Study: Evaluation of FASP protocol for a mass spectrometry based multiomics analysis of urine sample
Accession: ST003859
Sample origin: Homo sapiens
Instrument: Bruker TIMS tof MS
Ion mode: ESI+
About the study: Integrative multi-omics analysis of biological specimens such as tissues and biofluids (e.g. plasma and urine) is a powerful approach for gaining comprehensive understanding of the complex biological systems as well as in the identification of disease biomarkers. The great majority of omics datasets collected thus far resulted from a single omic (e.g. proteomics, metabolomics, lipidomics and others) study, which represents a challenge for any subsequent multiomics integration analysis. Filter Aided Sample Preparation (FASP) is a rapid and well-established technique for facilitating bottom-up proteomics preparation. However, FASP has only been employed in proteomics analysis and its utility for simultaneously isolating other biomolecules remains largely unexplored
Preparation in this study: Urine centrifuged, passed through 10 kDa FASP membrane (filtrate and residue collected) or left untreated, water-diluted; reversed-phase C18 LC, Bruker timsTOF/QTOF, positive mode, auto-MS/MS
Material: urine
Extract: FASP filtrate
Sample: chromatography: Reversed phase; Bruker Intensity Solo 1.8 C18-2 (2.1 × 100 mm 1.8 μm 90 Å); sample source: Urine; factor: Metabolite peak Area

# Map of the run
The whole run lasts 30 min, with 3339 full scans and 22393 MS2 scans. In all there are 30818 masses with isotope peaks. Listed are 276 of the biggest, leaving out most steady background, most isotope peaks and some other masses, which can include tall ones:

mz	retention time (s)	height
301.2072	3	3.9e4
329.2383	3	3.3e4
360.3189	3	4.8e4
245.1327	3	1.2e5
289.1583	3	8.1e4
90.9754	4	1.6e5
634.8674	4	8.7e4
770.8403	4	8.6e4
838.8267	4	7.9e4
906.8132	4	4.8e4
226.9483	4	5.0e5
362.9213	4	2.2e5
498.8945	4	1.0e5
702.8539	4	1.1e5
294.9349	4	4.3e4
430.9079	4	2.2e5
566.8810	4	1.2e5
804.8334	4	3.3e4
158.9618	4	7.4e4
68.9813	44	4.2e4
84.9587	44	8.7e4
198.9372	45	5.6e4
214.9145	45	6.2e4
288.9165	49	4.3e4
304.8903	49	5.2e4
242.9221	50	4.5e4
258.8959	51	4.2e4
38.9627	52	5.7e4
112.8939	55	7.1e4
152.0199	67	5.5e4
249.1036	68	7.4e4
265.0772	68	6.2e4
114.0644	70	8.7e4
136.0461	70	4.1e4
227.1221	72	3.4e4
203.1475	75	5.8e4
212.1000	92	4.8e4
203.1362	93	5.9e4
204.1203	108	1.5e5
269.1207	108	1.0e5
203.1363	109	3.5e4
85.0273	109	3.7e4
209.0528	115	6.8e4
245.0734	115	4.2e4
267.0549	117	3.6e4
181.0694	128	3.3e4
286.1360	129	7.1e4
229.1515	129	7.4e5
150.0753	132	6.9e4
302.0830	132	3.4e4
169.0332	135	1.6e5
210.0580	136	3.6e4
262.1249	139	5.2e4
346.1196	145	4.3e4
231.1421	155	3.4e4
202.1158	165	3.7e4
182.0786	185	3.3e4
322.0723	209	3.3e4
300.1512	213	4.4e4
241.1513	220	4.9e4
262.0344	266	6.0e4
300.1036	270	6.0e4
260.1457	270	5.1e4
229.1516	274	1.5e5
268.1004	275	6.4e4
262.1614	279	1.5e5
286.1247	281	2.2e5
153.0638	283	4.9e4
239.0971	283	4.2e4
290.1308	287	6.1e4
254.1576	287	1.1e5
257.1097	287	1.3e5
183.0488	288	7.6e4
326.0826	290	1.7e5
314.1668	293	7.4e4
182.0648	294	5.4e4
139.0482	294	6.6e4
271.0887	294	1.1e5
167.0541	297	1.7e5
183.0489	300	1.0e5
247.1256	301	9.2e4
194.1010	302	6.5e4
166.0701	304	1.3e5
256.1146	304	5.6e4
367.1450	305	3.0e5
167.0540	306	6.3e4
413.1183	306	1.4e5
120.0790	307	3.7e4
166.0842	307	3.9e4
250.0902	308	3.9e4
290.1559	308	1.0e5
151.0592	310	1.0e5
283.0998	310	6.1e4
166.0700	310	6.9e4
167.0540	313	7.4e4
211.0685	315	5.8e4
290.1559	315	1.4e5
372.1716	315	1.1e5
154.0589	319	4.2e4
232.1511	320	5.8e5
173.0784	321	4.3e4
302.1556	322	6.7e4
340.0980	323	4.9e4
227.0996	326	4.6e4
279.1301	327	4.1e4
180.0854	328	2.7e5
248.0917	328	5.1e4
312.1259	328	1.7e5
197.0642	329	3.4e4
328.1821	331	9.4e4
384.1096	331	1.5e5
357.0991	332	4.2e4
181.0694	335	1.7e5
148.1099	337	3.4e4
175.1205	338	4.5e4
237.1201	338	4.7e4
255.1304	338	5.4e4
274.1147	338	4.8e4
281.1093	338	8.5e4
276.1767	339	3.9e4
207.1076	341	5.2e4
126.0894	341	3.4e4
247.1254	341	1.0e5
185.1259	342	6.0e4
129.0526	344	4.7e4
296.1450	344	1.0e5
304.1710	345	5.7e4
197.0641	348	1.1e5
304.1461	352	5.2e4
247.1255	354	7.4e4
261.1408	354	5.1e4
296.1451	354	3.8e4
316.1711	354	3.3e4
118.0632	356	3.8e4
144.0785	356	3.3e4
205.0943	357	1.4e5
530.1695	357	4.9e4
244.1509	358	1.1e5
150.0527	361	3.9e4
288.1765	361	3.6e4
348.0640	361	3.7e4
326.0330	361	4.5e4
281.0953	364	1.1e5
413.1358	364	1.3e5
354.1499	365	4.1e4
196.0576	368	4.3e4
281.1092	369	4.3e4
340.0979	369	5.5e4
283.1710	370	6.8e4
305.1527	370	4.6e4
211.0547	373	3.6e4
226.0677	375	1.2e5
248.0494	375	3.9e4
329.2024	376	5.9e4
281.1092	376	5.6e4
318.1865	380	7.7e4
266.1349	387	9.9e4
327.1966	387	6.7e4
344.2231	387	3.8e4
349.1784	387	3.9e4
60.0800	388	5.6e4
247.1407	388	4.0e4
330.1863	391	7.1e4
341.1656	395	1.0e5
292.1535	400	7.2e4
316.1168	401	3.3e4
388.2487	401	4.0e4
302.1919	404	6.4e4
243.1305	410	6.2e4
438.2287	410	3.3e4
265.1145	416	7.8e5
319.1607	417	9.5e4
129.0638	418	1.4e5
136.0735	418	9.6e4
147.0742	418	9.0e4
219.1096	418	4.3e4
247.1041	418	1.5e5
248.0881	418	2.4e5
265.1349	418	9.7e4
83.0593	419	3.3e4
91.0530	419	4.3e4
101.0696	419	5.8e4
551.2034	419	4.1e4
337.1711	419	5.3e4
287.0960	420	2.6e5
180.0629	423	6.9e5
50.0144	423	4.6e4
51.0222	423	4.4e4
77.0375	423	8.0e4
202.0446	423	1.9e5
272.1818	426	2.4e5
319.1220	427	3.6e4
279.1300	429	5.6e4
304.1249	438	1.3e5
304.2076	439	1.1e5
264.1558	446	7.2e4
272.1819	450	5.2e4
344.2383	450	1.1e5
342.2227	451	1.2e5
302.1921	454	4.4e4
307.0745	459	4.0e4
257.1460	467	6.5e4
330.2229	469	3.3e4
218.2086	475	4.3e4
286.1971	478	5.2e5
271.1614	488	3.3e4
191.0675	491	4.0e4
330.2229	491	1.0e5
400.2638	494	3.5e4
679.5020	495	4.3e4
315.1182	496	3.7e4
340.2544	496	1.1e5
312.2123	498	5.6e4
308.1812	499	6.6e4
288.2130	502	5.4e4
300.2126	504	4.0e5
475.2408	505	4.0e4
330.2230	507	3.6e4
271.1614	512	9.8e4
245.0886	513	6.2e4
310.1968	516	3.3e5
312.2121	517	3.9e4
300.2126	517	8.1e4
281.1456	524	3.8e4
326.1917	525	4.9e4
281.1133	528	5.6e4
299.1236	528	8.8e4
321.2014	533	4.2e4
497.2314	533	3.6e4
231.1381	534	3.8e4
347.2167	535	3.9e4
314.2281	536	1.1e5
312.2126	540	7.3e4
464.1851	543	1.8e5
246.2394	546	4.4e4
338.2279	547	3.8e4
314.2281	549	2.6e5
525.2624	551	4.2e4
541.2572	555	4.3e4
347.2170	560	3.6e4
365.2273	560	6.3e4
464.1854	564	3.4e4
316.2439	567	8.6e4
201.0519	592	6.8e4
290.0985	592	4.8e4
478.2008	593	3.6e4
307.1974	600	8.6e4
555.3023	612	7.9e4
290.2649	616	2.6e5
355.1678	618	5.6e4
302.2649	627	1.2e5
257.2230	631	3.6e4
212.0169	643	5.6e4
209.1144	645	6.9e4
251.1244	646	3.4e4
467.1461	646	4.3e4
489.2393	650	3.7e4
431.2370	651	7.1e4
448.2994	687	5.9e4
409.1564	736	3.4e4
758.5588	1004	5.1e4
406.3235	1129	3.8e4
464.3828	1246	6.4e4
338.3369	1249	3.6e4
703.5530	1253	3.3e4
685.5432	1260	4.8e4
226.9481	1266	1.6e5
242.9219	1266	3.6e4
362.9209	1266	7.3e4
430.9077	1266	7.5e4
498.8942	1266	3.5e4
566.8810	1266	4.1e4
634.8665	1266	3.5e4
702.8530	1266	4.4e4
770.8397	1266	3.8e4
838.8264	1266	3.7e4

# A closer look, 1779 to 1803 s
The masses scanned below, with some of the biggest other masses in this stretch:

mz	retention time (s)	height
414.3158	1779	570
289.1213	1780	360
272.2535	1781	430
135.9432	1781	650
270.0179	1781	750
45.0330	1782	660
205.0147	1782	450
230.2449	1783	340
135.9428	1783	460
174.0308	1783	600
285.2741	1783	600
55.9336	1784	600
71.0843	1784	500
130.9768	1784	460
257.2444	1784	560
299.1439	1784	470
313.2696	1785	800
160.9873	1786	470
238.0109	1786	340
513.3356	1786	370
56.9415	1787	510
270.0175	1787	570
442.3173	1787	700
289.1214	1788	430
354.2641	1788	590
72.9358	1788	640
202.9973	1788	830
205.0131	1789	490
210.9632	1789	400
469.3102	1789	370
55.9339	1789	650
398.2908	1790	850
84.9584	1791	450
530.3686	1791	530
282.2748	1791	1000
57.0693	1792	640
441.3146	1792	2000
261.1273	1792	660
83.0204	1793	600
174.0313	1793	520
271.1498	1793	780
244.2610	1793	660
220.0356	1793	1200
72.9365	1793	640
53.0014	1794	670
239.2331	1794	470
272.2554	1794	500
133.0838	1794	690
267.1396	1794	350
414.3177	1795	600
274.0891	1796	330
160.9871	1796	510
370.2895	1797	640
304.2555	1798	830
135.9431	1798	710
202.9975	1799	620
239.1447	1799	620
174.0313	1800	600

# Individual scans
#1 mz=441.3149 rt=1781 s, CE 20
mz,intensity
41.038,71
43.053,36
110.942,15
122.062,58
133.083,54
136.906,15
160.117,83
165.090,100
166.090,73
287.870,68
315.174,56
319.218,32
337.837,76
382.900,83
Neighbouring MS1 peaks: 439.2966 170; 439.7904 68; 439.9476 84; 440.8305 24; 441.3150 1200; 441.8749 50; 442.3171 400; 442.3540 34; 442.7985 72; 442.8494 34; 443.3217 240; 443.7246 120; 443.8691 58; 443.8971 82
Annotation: Small ions: 43.053 C3H7+, 41.038 C3H5+.

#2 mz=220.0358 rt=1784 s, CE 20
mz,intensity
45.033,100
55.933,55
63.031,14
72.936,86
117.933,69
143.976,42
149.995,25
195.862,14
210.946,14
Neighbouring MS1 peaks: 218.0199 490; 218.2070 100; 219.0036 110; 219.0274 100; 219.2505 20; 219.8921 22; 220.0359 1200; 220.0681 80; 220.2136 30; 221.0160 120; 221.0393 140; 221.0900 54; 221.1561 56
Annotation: Reads as inorganic or metal-containing ion.

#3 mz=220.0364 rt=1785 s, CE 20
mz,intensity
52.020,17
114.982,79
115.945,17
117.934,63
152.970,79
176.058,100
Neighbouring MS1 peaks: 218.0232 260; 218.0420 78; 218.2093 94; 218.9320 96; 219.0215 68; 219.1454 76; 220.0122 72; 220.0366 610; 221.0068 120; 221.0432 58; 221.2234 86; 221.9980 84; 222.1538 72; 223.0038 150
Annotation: Reads as inorganic or metal-containing ion.

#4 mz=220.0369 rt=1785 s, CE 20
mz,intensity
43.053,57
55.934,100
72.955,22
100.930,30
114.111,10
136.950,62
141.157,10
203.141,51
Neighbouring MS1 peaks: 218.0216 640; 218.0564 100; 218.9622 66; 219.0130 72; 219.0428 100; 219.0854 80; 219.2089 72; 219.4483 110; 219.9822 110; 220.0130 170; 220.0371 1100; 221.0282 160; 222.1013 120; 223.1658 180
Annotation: Reads as inorganic or metal-containing ion. A better scan would help confirm this.

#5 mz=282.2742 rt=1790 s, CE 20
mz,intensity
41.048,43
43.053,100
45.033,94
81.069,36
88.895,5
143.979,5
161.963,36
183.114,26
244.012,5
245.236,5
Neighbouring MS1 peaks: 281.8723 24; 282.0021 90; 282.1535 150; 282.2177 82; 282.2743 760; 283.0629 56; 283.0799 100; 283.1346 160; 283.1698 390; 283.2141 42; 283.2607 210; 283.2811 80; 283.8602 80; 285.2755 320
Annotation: Best ion formula, uncertain: C18H36NO+. A better scan would help confirm this.
Annotated peaks:
m/z 43.053 C3H7+
m/z 45.033 C2H5O+
m/z 81.069 C6H9+

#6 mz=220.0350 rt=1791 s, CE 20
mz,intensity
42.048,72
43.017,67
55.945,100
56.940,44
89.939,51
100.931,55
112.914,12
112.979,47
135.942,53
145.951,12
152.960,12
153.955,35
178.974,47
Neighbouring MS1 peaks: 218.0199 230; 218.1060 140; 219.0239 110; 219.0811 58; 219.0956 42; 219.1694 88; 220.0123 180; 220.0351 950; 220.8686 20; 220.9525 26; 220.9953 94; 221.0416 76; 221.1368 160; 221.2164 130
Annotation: Reads as inorganic or metal-containing ion.

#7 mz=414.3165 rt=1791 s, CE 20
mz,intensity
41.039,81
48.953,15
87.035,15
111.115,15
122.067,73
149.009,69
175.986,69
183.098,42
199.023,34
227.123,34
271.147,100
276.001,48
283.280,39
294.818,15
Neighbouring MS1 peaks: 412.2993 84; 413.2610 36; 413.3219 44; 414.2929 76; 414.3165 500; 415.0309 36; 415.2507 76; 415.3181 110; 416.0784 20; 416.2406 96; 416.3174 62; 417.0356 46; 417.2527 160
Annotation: Small ions: 111.115 C8H15+, 41.039 C3H5+.

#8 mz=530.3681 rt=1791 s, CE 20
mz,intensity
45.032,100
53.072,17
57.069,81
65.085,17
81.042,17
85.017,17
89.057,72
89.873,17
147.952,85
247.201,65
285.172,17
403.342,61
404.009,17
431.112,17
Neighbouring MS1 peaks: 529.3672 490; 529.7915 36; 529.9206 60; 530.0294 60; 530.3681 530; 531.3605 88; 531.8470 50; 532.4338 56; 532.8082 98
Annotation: Small ions: 57.069 C4H9+, 45.032 C2H5O+.

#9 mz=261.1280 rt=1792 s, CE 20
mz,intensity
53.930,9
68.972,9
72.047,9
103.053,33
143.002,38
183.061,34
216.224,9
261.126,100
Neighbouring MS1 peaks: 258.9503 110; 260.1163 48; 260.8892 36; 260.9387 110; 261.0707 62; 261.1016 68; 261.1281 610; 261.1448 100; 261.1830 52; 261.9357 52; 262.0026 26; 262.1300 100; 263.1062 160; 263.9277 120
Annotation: Composition C10H22NaO6+; not identified further. This ion alone may not settle the call.

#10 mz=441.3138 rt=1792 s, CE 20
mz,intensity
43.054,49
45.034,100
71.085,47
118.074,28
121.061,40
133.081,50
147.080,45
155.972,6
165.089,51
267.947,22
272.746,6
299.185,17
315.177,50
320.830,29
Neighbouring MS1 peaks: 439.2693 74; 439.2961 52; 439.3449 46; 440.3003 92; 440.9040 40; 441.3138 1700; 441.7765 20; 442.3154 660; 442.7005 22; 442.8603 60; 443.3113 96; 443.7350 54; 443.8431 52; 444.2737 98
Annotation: Small ions: 71.085 C5H11+, 45.034 C2H5O+, 43.054 C3H7+.

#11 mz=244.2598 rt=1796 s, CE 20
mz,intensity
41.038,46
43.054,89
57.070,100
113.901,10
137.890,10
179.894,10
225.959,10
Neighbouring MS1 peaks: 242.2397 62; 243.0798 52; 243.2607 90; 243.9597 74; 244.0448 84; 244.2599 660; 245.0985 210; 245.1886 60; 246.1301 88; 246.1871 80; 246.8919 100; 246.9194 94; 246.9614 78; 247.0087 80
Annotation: Best ion formula, uncertain: C15H34NO+.
Annotated peaks:
m/z 41.038 C3H5+
m/z 43.054 C3H7+
m/z 57.070 C4H9+ loss of C11H25NO
Structure candidates for C15H33NO [M+H]+, most likely first:
laurixamine, CCCCCCCCCCCCOCCCN 0.18
not listed 0.82

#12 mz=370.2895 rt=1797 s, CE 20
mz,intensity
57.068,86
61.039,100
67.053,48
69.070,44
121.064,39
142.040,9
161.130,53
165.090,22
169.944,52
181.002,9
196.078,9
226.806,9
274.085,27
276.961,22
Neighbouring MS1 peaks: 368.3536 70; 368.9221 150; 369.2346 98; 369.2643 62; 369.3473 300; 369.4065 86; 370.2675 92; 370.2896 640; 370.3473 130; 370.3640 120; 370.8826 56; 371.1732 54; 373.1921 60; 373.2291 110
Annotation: Small ions: 69.070 C5H9+, 57.068 C4H9+.

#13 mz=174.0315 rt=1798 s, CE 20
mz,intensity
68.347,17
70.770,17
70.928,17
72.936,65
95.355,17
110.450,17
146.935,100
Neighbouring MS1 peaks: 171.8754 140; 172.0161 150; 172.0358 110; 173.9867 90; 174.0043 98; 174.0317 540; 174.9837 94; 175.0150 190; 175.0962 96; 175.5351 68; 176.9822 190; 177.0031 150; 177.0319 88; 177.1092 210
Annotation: Best ion formula, uncertain: C5H8N3O2S+. Some main peaks are unassigned, so the spectrum may be mixed.

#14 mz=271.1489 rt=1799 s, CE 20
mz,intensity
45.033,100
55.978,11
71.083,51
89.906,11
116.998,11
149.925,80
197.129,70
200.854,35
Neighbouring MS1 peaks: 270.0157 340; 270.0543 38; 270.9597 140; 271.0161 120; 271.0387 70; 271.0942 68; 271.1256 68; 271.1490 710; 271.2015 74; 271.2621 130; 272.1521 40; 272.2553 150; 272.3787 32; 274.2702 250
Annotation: Small ions: 71.083 C5H11+, 45.033 C2H5O+.

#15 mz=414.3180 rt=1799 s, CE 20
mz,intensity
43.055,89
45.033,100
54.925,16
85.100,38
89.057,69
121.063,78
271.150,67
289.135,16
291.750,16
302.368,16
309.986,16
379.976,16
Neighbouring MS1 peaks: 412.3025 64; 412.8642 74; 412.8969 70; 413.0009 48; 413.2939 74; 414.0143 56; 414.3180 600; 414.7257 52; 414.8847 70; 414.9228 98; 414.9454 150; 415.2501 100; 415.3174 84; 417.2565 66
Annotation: Best ion formula, uncertain: C23H44NO5+.
Annotated peaks:
m/z 43.055 C3H7+
m/z 45.033 C2H5O+
m/z 85.100 C6H13+
m/z 121.063 C8H9O+
m/z 271.150 C14H23O5+ loss of C9H21N

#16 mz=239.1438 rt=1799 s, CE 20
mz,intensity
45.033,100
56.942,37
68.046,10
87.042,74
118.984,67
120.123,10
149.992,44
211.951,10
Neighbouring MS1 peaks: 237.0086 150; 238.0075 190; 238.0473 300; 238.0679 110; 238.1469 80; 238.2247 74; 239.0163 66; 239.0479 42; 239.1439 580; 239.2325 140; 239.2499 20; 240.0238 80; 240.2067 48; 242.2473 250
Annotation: Small ions: 45.033 C2H5O+.

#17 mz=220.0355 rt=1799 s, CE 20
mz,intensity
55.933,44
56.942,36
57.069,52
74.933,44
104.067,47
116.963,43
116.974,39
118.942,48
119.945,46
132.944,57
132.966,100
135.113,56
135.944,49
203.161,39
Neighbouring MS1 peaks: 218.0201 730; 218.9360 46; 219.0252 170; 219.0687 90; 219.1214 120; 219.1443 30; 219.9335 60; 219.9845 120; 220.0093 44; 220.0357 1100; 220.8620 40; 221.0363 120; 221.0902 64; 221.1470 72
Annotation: Reads as inorganic or metal-containing ion.

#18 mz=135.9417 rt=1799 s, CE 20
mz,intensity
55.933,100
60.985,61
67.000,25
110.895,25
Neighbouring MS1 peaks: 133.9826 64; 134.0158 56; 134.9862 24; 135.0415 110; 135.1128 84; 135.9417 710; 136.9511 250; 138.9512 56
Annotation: Reads as inorganic or metal-containing ion.

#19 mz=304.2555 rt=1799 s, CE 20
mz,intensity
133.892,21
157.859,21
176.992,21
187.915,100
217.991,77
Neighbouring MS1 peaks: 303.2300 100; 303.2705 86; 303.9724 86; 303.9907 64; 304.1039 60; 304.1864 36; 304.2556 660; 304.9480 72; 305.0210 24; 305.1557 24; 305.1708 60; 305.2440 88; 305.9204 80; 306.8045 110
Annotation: Best ion formula, uncertain: C18H35NNaO+. This ion alone may not settle the call. Some main peaks are unassigned, so the spectrum may be mixed.

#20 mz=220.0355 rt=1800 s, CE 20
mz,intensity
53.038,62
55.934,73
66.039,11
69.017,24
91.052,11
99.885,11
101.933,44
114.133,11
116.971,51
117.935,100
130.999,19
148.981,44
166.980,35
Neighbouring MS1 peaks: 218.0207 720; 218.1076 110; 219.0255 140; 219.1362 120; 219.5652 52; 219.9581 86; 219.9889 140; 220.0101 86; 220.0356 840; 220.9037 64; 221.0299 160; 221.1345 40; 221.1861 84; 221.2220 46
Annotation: Reads as inorganic or metal-containing ion.

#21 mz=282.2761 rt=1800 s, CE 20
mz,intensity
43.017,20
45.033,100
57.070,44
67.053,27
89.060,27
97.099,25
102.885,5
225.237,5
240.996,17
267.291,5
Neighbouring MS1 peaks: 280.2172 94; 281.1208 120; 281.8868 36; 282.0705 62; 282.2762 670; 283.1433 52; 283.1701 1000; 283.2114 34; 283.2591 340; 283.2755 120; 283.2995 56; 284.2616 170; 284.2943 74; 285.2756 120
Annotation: Best ion formula, uncertain: C18H36NO+. A better scan would help confirm this.
Annotated peaks:
m/z 43.017 C2H3O+
m/z 45.033 C2H5O+
m/z 57.070 C4H9+
m/z 67.053 C5H7+
m/z 97.099 C7H13+ loss of C11H23NO

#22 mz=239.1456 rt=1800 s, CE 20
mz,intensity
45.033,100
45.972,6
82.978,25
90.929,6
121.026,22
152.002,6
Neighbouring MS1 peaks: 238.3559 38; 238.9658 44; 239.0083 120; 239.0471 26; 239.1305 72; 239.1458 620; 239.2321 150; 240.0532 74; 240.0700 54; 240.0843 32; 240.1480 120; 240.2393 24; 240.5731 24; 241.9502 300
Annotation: Likely pentaethylene glycol, OCCOCCOCCOCCOCCO (C10H22O6, [M+H]+). A better scan would help confirm this.
Annotated peaks:
m/z 45.033 C2H5O+ loss of C8H18O5
Structure candidates for C10H22O6 [M+H]+, most likely first:
pentaethylene glycol, OCCOCCOCCOCCOCCO 0.72
not listed 0.28

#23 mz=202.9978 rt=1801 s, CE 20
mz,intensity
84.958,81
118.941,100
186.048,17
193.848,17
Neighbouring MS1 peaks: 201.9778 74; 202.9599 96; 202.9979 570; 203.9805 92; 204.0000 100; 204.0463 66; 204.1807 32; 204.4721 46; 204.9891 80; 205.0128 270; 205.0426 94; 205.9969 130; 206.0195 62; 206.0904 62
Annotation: Reads as inorganic or metal-containing ion.

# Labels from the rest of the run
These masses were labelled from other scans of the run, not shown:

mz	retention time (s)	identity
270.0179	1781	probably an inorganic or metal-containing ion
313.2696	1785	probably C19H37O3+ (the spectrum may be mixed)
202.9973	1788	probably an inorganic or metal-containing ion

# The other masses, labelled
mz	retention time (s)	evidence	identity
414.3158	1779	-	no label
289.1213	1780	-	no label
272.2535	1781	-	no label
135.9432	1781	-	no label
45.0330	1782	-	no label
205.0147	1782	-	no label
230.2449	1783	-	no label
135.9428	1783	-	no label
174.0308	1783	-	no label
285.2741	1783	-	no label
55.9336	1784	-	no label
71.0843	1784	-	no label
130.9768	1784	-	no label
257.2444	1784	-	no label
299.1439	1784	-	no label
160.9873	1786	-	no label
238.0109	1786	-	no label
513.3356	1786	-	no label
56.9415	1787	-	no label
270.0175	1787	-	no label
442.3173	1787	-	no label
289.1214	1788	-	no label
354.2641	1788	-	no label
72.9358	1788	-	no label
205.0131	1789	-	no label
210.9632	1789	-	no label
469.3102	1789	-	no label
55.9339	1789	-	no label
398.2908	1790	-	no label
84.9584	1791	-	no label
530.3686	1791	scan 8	no label
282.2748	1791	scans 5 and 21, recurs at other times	tentatively C18H36NO+ (perhaps background, or a peak's tail)
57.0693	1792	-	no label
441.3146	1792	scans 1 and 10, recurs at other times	no label (perhaps background, or a peak's tail)
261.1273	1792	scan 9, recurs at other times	probably C10H22NaO6+ (perhaps background, or a peak's tail)
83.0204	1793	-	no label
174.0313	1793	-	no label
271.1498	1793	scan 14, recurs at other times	no label (perhaps background, or a peak's tail)
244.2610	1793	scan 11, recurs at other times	tentatively C15H34NO+ (perhaps background, or a peak's tail)
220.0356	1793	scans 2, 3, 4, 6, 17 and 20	probably an inorganic or metal-containing ion
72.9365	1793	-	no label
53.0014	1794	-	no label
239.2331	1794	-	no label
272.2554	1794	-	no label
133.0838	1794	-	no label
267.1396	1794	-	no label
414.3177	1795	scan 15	tentatively C23H44NO5+
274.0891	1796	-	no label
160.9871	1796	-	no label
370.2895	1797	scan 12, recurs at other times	no label (perhaps background, or a peak's tail)
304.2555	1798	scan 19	tentatively C18H35NNaO+ (the spectrum may be mixed)
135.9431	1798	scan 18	probably an inorganic or metal-containing ion
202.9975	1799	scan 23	probably an inorganic or metal-containing ion
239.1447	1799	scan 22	likely pentaethylene glycol, C10H22O6 [M+H]+, usually a lab contaminant
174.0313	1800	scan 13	tentatively C5H8N3O2S+ (the spectrum may be mixed)